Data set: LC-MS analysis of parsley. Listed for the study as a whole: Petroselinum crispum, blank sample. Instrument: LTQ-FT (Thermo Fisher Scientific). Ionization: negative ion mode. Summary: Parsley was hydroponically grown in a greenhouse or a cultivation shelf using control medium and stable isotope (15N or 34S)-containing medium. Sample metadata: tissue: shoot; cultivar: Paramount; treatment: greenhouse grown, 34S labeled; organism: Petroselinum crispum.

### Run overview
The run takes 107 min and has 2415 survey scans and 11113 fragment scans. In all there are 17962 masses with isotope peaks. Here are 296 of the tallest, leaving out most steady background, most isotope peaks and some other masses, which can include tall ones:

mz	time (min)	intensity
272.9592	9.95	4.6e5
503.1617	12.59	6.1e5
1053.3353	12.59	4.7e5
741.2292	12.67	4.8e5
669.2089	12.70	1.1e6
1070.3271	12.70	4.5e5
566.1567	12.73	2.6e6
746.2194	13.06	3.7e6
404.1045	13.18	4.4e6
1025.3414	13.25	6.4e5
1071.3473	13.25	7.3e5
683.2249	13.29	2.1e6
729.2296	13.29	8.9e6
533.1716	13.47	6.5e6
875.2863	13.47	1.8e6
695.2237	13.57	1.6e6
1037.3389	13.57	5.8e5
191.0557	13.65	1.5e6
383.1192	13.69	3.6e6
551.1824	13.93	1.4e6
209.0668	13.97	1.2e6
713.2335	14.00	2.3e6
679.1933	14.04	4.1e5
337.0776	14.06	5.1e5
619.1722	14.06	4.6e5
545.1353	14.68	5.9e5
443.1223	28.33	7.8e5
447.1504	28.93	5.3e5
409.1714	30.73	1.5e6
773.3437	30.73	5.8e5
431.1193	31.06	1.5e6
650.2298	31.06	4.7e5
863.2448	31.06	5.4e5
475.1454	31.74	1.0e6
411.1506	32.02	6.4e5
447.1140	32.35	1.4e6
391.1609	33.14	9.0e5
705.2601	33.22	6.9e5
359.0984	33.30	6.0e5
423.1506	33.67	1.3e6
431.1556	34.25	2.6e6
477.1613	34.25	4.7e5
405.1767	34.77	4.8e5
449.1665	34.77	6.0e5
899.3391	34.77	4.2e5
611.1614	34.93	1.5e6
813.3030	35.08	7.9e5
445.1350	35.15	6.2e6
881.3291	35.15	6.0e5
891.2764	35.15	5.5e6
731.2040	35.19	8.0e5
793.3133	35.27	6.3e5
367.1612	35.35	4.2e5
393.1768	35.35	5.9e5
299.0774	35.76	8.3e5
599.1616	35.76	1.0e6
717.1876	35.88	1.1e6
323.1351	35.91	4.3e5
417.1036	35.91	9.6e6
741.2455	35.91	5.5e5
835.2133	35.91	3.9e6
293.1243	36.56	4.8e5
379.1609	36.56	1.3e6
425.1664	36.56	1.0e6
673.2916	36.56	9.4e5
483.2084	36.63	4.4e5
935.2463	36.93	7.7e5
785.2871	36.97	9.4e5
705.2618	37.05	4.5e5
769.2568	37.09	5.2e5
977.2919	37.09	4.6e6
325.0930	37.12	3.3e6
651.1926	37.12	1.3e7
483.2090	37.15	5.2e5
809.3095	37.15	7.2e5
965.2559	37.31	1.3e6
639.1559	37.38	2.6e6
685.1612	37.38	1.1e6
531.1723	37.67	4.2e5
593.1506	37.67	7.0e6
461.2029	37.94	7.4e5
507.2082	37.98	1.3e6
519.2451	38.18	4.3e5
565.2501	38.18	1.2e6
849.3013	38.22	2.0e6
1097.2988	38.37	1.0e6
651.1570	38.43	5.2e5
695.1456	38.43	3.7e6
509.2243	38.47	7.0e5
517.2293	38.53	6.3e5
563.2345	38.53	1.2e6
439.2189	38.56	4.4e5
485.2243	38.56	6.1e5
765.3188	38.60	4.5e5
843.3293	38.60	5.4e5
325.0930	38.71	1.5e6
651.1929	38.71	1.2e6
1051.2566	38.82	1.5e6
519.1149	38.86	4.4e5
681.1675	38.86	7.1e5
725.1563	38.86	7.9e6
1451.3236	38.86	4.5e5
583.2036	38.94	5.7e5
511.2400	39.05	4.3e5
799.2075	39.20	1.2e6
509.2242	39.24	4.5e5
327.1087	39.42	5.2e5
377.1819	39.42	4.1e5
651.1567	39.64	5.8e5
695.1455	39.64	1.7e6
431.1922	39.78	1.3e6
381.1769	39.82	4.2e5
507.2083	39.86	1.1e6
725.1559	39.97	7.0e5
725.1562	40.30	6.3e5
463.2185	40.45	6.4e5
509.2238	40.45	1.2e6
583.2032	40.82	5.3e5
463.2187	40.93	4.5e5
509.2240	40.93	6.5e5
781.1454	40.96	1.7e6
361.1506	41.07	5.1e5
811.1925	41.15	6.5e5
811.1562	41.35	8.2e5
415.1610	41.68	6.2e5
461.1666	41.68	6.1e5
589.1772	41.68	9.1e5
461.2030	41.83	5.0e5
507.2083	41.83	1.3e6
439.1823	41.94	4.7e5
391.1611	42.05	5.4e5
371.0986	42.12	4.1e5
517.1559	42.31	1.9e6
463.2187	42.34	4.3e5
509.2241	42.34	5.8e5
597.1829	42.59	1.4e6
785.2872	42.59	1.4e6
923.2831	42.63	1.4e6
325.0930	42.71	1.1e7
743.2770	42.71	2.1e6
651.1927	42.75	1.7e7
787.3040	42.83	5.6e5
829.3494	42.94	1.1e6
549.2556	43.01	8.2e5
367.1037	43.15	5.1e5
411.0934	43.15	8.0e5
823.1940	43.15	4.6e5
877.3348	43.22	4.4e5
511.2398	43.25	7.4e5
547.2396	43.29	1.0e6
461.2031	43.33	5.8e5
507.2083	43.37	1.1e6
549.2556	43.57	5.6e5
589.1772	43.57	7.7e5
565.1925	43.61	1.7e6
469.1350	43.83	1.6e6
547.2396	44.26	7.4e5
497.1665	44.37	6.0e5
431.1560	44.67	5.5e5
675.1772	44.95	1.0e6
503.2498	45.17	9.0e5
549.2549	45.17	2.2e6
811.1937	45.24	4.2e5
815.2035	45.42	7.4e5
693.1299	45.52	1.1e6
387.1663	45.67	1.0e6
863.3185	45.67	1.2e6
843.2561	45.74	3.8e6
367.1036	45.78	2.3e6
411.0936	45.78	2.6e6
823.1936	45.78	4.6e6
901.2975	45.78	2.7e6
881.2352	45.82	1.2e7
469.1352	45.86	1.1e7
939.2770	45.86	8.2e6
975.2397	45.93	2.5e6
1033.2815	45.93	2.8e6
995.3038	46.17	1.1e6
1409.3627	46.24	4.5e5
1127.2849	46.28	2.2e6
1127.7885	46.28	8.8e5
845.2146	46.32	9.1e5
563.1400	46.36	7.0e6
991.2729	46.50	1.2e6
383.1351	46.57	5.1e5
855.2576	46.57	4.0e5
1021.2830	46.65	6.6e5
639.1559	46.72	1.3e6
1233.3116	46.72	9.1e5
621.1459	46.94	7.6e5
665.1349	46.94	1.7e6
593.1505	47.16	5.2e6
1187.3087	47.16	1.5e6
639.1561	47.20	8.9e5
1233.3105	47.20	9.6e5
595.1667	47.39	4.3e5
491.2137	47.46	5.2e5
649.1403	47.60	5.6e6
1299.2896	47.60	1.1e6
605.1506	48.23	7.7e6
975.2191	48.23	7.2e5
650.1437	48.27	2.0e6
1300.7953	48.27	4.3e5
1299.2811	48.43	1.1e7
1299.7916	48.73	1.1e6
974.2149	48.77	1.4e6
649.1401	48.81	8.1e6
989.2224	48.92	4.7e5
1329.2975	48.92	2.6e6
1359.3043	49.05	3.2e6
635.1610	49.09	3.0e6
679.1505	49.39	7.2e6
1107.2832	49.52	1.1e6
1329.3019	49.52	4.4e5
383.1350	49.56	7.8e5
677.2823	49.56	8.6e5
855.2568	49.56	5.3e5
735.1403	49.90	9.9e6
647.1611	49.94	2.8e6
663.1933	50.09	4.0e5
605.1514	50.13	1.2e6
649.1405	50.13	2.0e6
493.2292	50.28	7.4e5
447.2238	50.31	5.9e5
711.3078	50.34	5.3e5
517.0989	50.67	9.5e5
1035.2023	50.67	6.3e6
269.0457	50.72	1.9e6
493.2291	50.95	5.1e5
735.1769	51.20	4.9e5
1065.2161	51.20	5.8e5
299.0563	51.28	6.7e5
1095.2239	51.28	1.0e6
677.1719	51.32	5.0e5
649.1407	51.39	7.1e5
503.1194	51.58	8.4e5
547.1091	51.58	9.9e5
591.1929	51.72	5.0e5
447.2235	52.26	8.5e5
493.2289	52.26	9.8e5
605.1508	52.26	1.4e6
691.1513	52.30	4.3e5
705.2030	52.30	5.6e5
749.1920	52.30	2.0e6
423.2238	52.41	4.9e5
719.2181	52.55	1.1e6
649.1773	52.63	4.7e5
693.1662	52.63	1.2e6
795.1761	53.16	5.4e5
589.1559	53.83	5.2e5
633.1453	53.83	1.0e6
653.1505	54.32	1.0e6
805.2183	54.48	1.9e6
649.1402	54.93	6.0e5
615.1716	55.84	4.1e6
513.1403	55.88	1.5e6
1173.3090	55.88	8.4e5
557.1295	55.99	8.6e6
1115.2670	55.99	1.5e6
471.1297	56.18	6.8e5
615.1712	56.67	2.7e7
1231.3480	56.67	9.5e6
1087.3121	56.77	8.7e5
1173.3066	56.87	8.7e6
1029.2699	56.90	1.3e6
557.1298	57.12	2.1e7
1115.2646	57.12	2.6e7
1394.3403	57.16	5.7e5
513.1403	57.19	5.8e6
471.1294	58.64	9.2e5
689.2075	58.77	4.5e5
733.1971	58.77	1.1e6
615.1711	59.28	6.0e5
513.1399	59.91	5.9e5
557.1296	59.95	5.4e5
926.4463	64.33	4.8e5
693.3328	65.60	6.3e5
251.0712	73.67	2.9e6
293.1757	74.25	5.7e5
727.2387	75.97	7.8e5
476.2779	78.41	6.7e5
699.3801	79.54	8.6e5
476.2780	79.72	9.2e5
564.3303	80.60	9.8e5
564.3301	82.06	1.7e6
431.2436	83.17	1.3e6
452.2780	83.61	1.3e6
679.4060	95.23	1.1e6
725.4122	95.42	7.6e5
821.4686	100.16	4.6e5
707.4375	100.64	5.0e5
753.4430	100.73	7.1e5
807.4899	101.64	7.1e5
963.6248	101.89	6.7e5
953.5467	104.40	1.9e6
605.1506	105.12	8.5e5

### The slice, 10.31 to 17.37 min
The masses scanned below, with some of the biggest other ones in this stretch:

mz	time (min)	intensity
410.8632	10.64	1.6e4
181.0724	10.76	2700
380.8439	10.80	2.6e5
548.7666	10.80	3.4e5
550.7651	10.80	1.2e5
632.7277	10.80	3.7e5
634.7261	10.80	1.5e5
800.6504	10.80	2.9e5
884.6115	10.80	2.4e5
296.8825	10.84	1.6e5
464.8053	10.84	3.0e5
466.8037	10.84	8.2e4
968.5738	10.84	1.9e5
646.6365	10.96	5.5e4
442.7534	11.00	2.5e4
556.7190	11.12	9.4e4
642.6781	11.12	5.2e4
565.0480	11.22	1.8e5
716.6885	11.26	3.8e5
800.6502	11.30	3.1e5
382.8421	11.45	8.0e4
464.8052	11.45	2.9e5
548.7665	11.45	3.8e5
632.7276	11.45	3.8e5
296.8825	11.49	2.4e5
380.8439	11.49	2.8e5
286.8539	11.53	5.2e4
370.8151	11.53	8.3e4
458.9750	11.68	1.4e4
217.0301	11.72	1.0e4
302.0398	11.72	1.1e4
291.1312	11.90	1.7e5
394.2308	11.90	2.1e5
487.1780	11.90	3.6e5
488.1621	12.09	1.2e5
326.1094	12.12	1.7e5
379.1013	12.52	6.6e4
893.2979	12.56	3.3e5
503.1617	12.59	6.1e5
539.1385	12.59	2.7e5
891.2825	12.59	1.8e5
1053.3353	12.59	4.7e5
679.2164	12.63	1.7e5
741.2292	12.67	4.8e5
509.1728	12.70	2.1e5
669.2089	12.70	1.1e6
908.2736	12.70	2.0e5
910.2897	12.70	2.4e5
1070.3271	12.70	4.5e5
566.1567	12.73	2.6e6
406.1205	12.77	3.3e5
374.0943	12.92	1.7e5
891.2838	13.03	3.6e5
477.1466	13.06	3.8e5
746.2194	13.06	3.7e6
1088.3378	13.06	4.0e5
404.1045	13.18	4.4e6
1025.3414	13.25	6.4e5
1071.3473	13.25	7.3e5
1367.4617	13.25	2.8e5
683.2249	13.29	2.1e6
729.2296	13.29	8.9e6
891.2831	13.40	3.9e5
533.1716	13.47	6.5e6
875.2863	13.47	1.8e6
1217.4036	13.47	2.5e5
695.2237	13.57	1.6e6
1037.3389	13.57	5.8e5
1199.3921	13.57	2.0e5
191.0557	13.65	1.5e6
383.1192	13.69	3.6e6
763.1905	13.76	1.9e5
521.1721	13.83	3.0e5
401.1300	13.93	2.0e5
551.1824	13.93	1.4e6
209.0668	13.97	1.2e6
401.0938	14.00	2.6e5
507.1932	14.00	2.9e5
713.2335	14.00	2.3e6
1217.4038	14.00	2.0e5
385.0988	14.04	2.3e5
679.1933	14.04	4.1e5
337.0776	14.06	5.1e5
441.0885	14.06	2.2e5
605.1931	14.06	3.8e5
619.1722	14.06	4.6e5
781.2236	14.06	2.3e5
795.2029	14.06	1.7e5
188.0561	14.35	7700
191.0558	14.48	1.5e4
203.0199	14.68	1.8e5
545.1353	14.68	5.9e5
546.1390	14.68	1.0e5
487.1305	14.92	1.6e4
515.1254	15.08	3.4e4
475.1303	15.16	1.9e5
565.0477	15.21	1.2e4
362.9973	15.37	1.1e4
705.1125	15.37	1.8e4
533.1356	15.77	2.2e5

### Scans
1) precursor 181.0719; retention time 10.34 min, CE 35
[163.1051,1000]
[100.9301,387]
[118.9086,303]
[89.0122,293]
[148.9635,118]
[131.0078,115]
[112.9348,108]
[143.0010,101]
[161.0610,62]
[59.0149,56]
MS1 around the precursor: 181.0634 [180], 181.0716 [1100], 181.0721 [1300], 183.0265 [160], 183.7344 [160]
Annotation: Tentative composition C6H13O6-. This scan alone may not settle the call. Some main peaks are unassigned, so the spectrum may be mixed.

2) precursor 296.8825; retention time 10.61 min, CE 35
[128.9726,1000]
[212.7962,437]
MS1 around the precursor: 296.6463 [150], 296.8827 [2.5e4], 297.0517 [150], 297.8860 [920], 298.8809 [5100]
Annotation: Reads as inorganic or metal-containing ion. This scan alone may not settle the call. Confidence 0.78.

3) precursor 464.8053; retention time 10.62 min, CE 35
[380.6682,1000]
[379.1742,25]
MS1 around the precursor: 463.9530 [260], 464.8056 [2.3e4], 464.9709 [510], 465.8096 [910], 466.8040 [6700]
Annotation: Reads as inorganic or metal-containing ion. Confidence 0.65.

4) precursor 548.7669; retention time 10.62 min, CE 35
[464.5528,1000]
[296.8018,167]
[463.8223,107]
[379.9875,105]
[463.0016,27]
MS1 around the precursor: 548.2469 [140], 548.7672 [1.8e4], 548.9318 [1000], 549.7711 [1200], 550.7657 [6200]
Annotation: Reads as inorganic or metal-containing ion. Confidence 0.65.

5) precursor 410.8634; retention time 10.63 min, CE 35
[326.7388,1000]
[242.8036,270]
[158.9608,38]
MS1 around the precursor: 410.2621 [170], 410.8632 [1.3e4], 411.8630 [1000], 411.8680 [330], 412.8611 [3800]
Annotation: Reads as inorganic or metal-containing ion. Confidence 0.65.

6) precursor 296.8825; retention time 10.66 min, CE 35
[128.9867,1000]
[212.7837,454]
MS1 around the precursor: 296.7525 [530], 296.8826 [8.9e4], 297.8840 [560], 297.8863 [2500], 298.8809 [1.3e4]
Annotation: Reads as inorganic or metal-containing ion. This scan alone may not settle the call. Confidence 0.78.

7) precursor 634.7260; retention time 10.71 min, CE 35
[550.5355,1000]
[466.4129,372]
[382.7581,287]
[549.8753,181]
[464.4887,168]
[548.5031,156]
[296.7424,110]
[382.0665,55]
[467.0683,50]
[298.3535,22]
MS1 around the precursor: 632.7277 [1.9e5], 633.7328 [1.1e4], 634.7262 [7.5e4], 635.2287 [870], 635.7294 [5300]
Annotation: Reads as inorganic or metal-containing ion. Confidence 0.65.

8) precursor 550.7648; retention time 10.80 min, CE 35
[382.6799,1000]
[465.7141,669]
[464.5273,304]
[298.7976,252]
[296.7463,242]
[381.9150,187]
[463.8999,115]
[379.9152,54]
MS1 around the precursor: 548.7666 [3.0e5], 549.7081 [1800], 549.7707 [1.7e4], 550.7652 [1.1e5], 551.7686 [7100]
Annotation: Reads as inorganic or metal-containing ion. Confidence 0.65.

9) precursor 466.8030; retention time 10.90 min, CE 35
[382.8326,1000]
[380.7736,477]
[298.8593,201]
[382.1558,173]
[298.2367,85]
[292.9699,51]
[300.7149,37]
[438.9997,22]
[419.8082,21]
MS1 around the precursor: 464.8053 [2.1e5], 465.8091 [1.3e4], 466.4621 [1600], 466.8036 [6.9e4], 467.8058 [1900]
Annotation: Reads as inorganic or metal-containing ion. Confidence 0.65.

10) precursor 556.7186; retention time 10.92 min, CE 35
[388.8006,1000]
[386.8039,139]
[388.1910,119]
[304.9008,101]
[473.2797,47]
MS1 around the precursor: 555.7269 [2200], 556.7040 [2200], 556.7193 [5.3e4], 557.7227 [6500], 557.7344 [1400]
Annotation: Reads as inorganic or metal-containing ion. Confidence 0.65.

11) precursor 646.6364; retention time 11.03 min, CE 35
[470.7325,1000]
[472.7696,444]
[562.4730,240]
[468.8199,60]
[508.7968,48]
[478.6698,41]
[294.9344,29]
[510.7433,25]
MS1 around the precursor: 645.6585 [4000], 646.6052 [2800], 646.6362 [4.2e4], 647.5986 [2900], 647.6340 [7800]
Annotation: Reads as inorganic or metal-containing ion. Confidence 0.65.

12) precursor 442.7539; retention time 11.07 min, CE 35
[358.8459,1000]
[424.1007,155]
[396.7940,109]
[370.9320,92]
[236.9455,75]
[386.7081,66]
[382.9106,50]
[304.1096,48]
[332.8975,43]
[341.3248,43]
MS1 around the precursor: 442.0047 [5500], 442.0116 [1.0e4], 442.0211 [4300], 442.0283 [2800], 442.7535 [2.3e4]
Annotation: Reads as inorganic or metal-containing ion. Confidence 0.65. The spectrum may be mixed.

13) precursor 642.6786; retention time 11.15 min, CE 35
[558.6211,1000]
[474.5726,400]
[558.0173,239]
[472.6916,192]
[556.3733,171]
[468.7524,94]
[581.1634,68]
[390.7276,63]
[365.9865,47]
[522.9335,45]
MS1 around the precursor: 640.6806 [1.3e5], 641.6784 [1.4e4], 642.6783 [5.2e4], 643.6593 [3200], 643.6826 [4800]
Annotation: Reads as inorganic or metal-containing ion. Confidence 0.65.

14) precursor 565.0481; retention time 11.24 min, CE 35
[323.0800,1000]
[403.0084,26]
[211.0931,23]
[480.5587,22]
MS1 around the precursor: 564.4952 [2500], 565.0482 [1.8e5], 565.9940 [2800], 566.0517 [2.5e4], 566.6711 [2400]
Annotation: Tentatively Uridine diphosphate glucose, O=c1nc(O)ccn1C1OC(COP(=O)(O)OP(=O)(O)OC2OC(CO)C(O)C(O)C2O)C(O)C1O or a related isomer (C15H24N2O17P2, [M-H]-). Confidence 0.54.
Fragment ions: 323.0800: C14H16N2O5P-

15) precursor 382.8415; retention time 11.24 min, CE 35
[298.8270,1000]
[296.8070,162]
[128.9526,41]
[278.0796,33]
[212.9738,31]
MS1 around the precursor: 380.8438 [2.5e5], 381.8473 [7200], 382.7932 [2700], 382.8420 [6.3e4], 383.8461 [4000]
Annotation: Reads as inorganic or metal-containing ion. Confidence 0.65.

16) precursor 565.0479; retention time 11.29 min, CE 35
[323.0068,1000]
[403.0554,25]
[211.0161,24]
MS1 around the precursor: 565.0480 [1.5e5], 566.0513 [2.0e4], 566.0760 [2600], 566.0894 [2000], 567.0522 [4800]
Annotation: Tentative composition C15H23N2O17P2-. Confidence 0.66.
Candidates for C15H24N2O17P2 [M-H]-, with the chance of each: Uridine diphosphate glucose, O=c1nc(O)ccn1C1OC(COP(=O)(O)OP(=O)(O)OC2OC(CO)C(O)C(O)C2O)C(O)C1O (32%); O=c1ccn(C2OC(COP(=O)(O)OP(=O)(O)OC3OC(C(O)CO)C(O)C3O)C(O)C2O)c(=O)[nH]1 (4%); O=CC(O)C(O)C(O)C(CO)OP(=O)(OCC1OC(n2ccc(=O)[nH]c2=O)C(O)C1O)OP(=O)(O)O (3%); something else (61%)
Fragment ions: 323.0068: C12H8N2O7P-

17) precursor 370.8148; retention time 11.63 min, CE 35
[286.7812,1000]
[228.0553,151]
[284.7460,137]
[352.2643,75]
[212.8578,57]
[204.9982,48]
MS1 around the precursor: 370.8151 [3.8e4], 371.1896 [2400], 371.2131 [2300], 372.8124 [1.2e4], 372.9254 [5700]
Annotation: Reads as inorganic or metal-containing ion. Confidence 0.65.

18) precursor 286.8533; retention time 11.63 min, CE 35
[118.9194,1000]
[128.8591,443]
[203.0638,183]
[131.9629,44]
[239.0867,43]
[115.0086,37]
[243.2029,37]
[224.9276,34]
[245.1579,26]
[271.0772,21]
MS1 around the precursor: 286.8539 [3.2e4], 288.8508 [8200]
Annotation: Reads as inorganic or metal-containing ion. Confidence 0.65.

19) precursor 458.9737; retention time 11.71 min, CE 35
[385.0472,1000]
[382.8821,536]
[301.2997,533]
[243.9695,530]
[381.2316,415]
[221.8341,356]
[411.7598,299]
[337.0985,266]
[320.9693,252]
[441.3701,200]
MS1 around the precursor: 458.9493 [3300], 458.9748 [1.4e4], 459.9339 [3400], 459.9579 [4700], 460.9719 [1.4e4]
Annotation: Tentative composition C16H7Cl2F6N2O3-. Some main peaks are unassigned, so the spectrum may be mixed.

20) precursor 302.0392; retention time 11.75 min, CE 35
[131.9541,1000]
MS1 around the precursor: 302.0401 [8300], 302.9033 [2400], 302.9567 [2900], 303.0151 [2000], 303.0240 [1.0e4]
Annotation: Reads as inorganic or metal-containing ion. Confidence 0.65.

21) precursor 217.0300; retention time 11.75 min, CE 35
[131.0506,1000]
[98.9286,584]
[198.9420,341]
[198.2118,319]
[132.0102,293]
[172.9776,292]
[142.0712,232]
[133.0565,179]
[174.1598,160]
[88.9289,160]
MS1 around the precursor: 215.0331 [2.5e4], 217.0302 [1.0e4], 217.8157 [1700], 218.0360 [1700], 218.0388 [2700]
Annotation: Tentative composition C5H12O7P-. What was isolated is the M+2 isotope of that ion.

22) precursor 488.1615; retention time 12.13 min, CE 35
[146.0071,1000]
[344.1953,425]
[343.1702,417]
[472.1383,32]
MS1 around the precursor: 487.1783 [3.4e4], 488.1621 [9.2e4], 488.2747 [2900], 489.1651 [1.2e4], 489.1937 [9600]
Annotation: Candidate ion formulas, none certain: C25H25F3N3O2S- 0.40.

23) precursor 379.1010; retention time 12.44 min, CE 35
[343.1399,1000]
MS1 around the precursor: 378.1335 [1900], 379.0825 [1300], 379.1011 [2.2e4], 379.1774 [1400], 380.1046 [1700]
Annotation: Tentative composition C12H24ClO11-. This ion alone may not settle the call. Some main peaks are unassigned, so the spectrum may be mixed.

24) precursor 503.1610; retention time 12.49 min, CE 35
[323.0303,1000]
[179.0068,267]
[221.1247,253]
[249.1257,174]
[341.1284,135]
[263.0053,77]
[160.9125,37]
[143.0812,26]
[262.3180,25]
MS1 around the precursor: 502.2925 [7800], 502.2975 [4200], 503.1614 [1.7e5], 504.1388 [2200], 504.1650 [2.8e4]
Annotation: Candidate ion formulas, none certain: C23H27N4O7S- 0.14.

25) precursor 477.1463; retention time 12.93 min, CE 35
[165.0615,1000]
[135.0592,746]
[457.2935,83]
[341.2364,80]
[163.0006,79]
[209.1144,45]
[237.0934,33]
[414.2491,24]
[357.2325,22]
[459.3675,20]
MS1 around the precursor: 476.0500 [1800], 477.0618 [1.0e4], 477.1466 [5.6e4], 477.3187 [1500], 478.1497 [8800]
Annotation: Candidate ion formulas, none certain: C24H24F3N2O3S- 0.59. Top candidate: [M-H]- of C24H25F3N2O3S. If C24H24F3N2O3S-: fragment formulas: 209.1144 C13H15F2-, 135.0592 C4H11N2OS-.

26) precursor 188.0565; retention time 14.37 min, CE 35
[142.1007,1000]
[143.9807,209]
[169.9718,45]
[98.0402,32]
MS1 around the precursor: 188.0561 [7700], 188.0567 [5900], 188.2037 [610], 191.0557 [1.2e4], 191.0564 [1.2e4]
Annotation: Tentative composition C7H10NO5-. This scan alone may not settle the call. Some main peaks are unassigned, so the spectrum may be mixed.

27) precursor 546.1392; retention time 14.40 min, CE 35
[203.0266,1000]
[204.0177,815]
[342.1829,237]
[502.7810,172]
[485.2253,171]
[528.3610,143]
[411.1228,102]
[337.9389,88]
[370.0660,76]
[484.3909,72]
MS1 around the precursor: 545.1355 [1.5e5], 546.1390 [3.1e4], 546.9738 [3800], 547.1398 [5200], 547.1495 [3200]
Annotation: Candidate ion formulas, none certain: C21H28N3O12S- 0.19.

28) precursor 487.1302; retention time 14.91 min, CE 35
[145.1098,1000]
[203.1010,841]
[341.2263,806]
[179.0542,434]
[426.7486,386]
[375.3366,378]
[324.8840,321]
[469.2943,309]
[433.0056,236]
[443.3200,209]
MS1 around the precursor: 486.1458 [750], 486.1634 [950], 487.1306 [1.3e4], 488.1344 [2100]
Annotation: Tentative composition C17H27O16-. This ion alone may not settle the call. Some main peaks are unassigned, so the spectrum may be mixed.

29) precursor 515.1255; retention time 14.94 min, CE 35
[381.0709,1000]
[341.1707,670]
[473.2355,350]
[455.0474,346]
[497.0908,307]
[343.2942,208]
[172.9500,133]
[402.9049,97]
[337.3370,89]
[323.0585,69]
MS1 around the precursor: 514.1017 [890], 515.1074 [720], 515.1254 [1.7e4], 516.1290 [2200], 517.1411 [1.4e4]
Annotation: Tentative composition C18H27O17-. This ion alone may not settle the call. Some main peaks are unassigned, so the spectrum may be mixed.

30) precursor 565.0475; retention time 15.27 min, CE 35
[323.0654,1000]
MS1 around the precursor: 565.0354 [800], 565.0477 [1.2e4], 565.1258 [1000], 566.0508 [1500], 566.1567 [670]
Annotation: Tentative composition C15H23N2O17P2-. Confidence 0.89.
Candidates for C15H24N2O17P2 [M-H]-, with the chance of each: Uridine diphosphate glucose, O=c1nc(O)ccn1C1OC(COP(=O)(O)OP(=O)(O)OC2OC(CO)C(O)C(O)C2O)C(O)C1O (26%); O=c1ccn(C2OC(COP(=O)(O)OP(=O)(O)OC3OC(C(O)CO)C(O)C3O)C(O)C2O)c(=O)[nH]1 (8%); O=CC(O)C(O)C(O)C(CO)OP(=O)(OCC1OC(n2ccc(=O)[nH]c2=O)C(O)C1O)OP(=O)(O)O (3%); O=c1ccn(C2OC(COP(=O)(O)OP(=O)(O)OCC3(O)OC(CO)C(O)C3O)C(O)C2O)c(=O)[nH]1 (3%); something else (60%)

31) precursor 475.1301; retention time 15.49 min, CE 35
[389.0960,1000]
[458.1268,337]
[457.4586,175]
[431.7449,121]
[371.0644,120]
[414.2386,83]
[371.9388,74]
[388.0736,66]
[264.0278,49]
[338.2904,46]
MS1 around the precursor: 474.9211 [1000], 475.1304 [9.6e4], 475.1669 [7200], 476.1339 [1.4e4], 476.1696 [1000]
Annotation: Candidate ion formulas, none certain: C24H22F3N2O3S- 0.53. Top candidate: [M-H]- of C24H23F3N2O3S. If C24H22F3N2O3S-: fragment formulas: 389.0960 C20H16F3N2OS-, 371.0644 C19H10F3N2O3-.

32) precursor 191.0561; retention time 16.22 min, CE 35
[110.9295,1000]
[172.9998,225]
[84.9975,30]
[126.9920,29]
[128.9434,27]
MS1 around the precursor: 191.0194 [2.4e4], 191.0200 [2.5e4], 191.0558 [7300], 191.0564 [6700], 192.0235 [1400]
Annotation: Tentative composition C7H11O6-. Some main peaks are unassigned, so the spectrum may be mixed. The spectrum may be mixed.

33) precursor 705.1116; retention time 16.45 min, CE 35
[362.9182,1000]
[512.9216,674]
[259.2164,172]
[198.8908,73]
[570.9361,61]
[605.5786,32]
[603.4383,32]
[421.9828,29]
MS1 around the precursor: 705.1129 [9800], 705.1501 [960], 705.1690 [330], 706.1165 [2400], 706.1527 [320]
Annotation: Candidate ion formulas, none certain: C22H29N2O24- 0.24.

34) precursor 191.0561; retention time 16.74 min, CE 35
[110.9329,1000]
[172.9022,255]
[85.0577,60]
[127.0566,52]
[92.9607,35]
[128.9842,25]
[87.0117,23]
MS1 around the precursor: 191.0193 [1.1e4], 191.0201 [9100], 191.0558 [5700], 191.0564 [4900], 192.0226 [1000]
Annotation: Tentative composition C7H11O6-. Some main peaks are unassigned, so the spectrum may be mixed. The spectrum may be mixed.

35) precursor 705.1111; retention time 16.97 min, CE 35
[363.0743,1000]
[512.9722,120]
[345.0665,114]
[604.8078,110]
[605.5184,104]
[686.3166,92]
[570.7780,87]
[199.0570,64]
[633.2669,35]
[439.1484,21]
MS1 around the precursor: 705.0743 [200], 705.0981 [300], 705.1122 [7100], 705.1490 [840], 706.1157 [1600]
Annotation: Candidate ion formulas, none certain: C22H29N2O24- 0.30.

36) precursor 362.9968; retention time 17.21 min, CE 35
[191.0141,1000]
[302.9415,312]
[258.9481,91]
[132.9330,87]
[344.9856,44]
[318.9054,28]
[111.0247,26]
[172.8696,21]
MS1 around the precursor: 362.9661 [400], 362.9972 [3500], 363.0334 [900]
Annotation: Reads as inorganic or metal-containing ion. This scan alone may not settle the call. Confidence 0.78.

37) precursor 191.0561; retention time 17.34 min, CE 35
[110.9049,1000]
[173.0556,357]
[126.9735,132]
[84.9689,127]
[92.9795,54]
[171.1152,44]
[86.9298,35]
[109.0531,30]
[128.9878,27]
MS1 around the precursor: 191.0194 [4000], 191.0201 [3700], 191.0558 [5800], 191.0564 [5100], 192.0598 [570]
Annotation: Tentative composition C7H11O6-. Some main peaks are unassigned, so the spectrum may be mixed. The spectrum may be mixed.

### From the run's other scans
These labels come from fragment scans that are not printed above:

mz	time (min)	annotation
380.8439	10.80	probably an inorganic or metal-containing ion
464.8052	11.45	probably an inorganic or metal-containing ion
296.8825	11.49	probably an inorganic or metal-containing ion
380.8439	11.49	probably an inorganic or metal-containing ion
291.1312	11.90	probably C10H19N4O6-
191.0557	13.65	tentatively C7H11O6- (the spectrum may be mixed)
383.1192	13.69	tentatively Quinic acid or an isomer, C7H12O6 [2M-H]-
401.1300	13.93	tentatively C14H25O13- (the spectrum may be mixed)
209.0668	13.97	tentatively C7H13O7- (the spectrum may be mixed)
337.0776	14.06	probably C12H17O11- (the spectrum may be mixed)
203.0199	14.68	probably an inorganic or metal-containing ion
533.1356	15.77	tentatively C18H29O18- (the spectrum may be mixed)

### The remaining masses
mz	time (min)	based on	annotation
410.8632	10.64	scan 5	probably an inorganic or metal-containing ion
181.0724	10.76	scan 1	tentatively C6H13O6- (the spectrum may be mixed)
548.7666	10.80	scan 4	probably an inorganic or metal-containing ion
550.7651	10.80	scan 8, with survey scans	probably an isotope peak of 548.7666
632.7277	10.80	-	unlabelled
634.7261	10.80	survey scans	probably an isotope peak of 632.7277
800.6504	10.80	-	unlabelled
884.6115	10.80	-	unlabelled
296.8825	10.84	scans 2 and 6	probably an inorganic or metal-containing ion
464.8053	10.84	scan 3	probably an inorganic or metal-containing ion
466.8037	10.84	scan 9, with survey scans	probably an isotope peak of 464.8053
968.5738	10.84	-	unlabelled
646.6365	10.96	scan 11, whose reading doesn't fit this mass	unlabelled
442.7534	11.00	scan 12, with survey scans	probably an isotope peak of 440.7581
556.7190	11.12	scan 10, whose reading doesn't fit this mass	unlabelled
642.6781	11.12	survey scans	probably an isotope peak of 640.6804
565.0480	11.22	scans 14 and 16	tentatively Uridine diphosphate glucose or an isomer, C15H24N2O17P2 [M-H]-
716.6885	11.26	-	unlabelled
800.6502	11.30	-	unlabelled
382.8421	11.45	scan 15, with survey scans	probably an isotope peak of 380.8439
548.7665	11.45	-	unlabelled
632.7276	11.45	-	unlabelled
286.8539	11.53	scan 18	probably an inorganic or metal-containing ion
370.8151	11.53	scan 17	probably an inorganic or metal-containing ion
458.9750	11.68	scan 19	tentatively C16H7Cl2F6N2O3- (the spectrum may be mixed)
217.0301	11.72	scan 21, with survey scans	probably an isotope peak of 215.0327
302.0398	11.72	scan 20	probably an inorganic or metal-containing ion
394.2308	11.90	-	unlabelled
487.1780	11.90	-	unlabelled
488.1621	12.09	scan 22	unlabelled
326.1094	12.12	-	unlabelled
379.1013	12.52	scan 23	tentatively C12H24ClO11- (the spectrum may be mixed)
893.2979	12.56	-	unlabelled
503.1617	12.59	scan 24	unlabelled
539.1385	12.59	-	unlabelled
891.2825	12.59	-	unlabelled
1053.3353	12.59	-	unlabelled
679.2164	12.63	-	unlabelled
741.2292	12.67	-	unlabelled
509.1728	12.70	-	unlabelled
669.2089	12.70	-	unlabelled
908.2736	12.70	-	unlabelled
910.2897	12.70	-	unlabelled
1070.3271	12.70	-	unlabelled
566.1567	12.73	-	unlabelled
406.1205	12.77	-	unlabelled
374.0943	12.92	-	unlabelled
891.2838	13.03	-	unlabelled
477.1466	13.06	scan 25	unlabelled
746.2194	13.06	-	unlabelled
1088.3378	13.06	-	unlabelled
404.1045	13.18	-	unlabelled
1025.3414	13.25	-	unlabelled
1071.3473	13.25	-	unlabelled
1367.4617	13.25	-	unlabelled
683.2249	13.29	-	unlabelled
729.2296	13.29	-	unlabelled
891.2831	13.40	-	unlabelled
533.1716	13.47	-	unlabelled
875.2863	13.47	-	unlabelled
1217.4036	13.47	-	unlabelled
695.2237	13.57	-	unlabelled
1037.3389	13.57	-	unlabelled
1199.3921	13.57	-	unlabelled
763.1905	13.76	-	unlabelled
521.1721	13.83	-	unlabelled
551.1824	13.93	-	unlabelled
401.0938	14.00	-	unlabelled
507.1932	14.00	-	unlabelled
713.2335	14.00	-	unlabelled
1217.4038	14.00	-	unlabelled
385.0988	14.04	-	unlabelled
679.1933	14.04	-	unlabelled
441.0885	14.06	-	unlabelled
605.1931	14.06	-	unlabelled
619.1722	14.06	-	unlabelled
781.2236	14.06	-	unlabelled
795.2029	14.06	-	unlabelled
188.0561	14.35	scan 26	tentatively C7H10NO5- (the spectrum may be mixed)
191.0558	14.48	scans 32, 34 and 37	tentatively C7H11O6- (the spectrum may be mixed)
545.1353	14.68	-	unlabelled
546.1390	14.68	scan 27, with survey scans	probably an isotope peak of 545.1353
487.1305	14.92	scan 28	tentatively C17H27O16- (the spectrum may be mixed)
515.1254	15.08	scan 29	tentatively C18H27O17- (the spectrum may be mixed)
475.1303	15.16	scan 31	unlabelled
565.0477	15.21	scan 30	tentatively C15H23N2O17P2-
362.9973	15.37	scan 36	probably an inorganic or metal-containing ion
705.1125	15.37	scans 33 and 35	unlabelled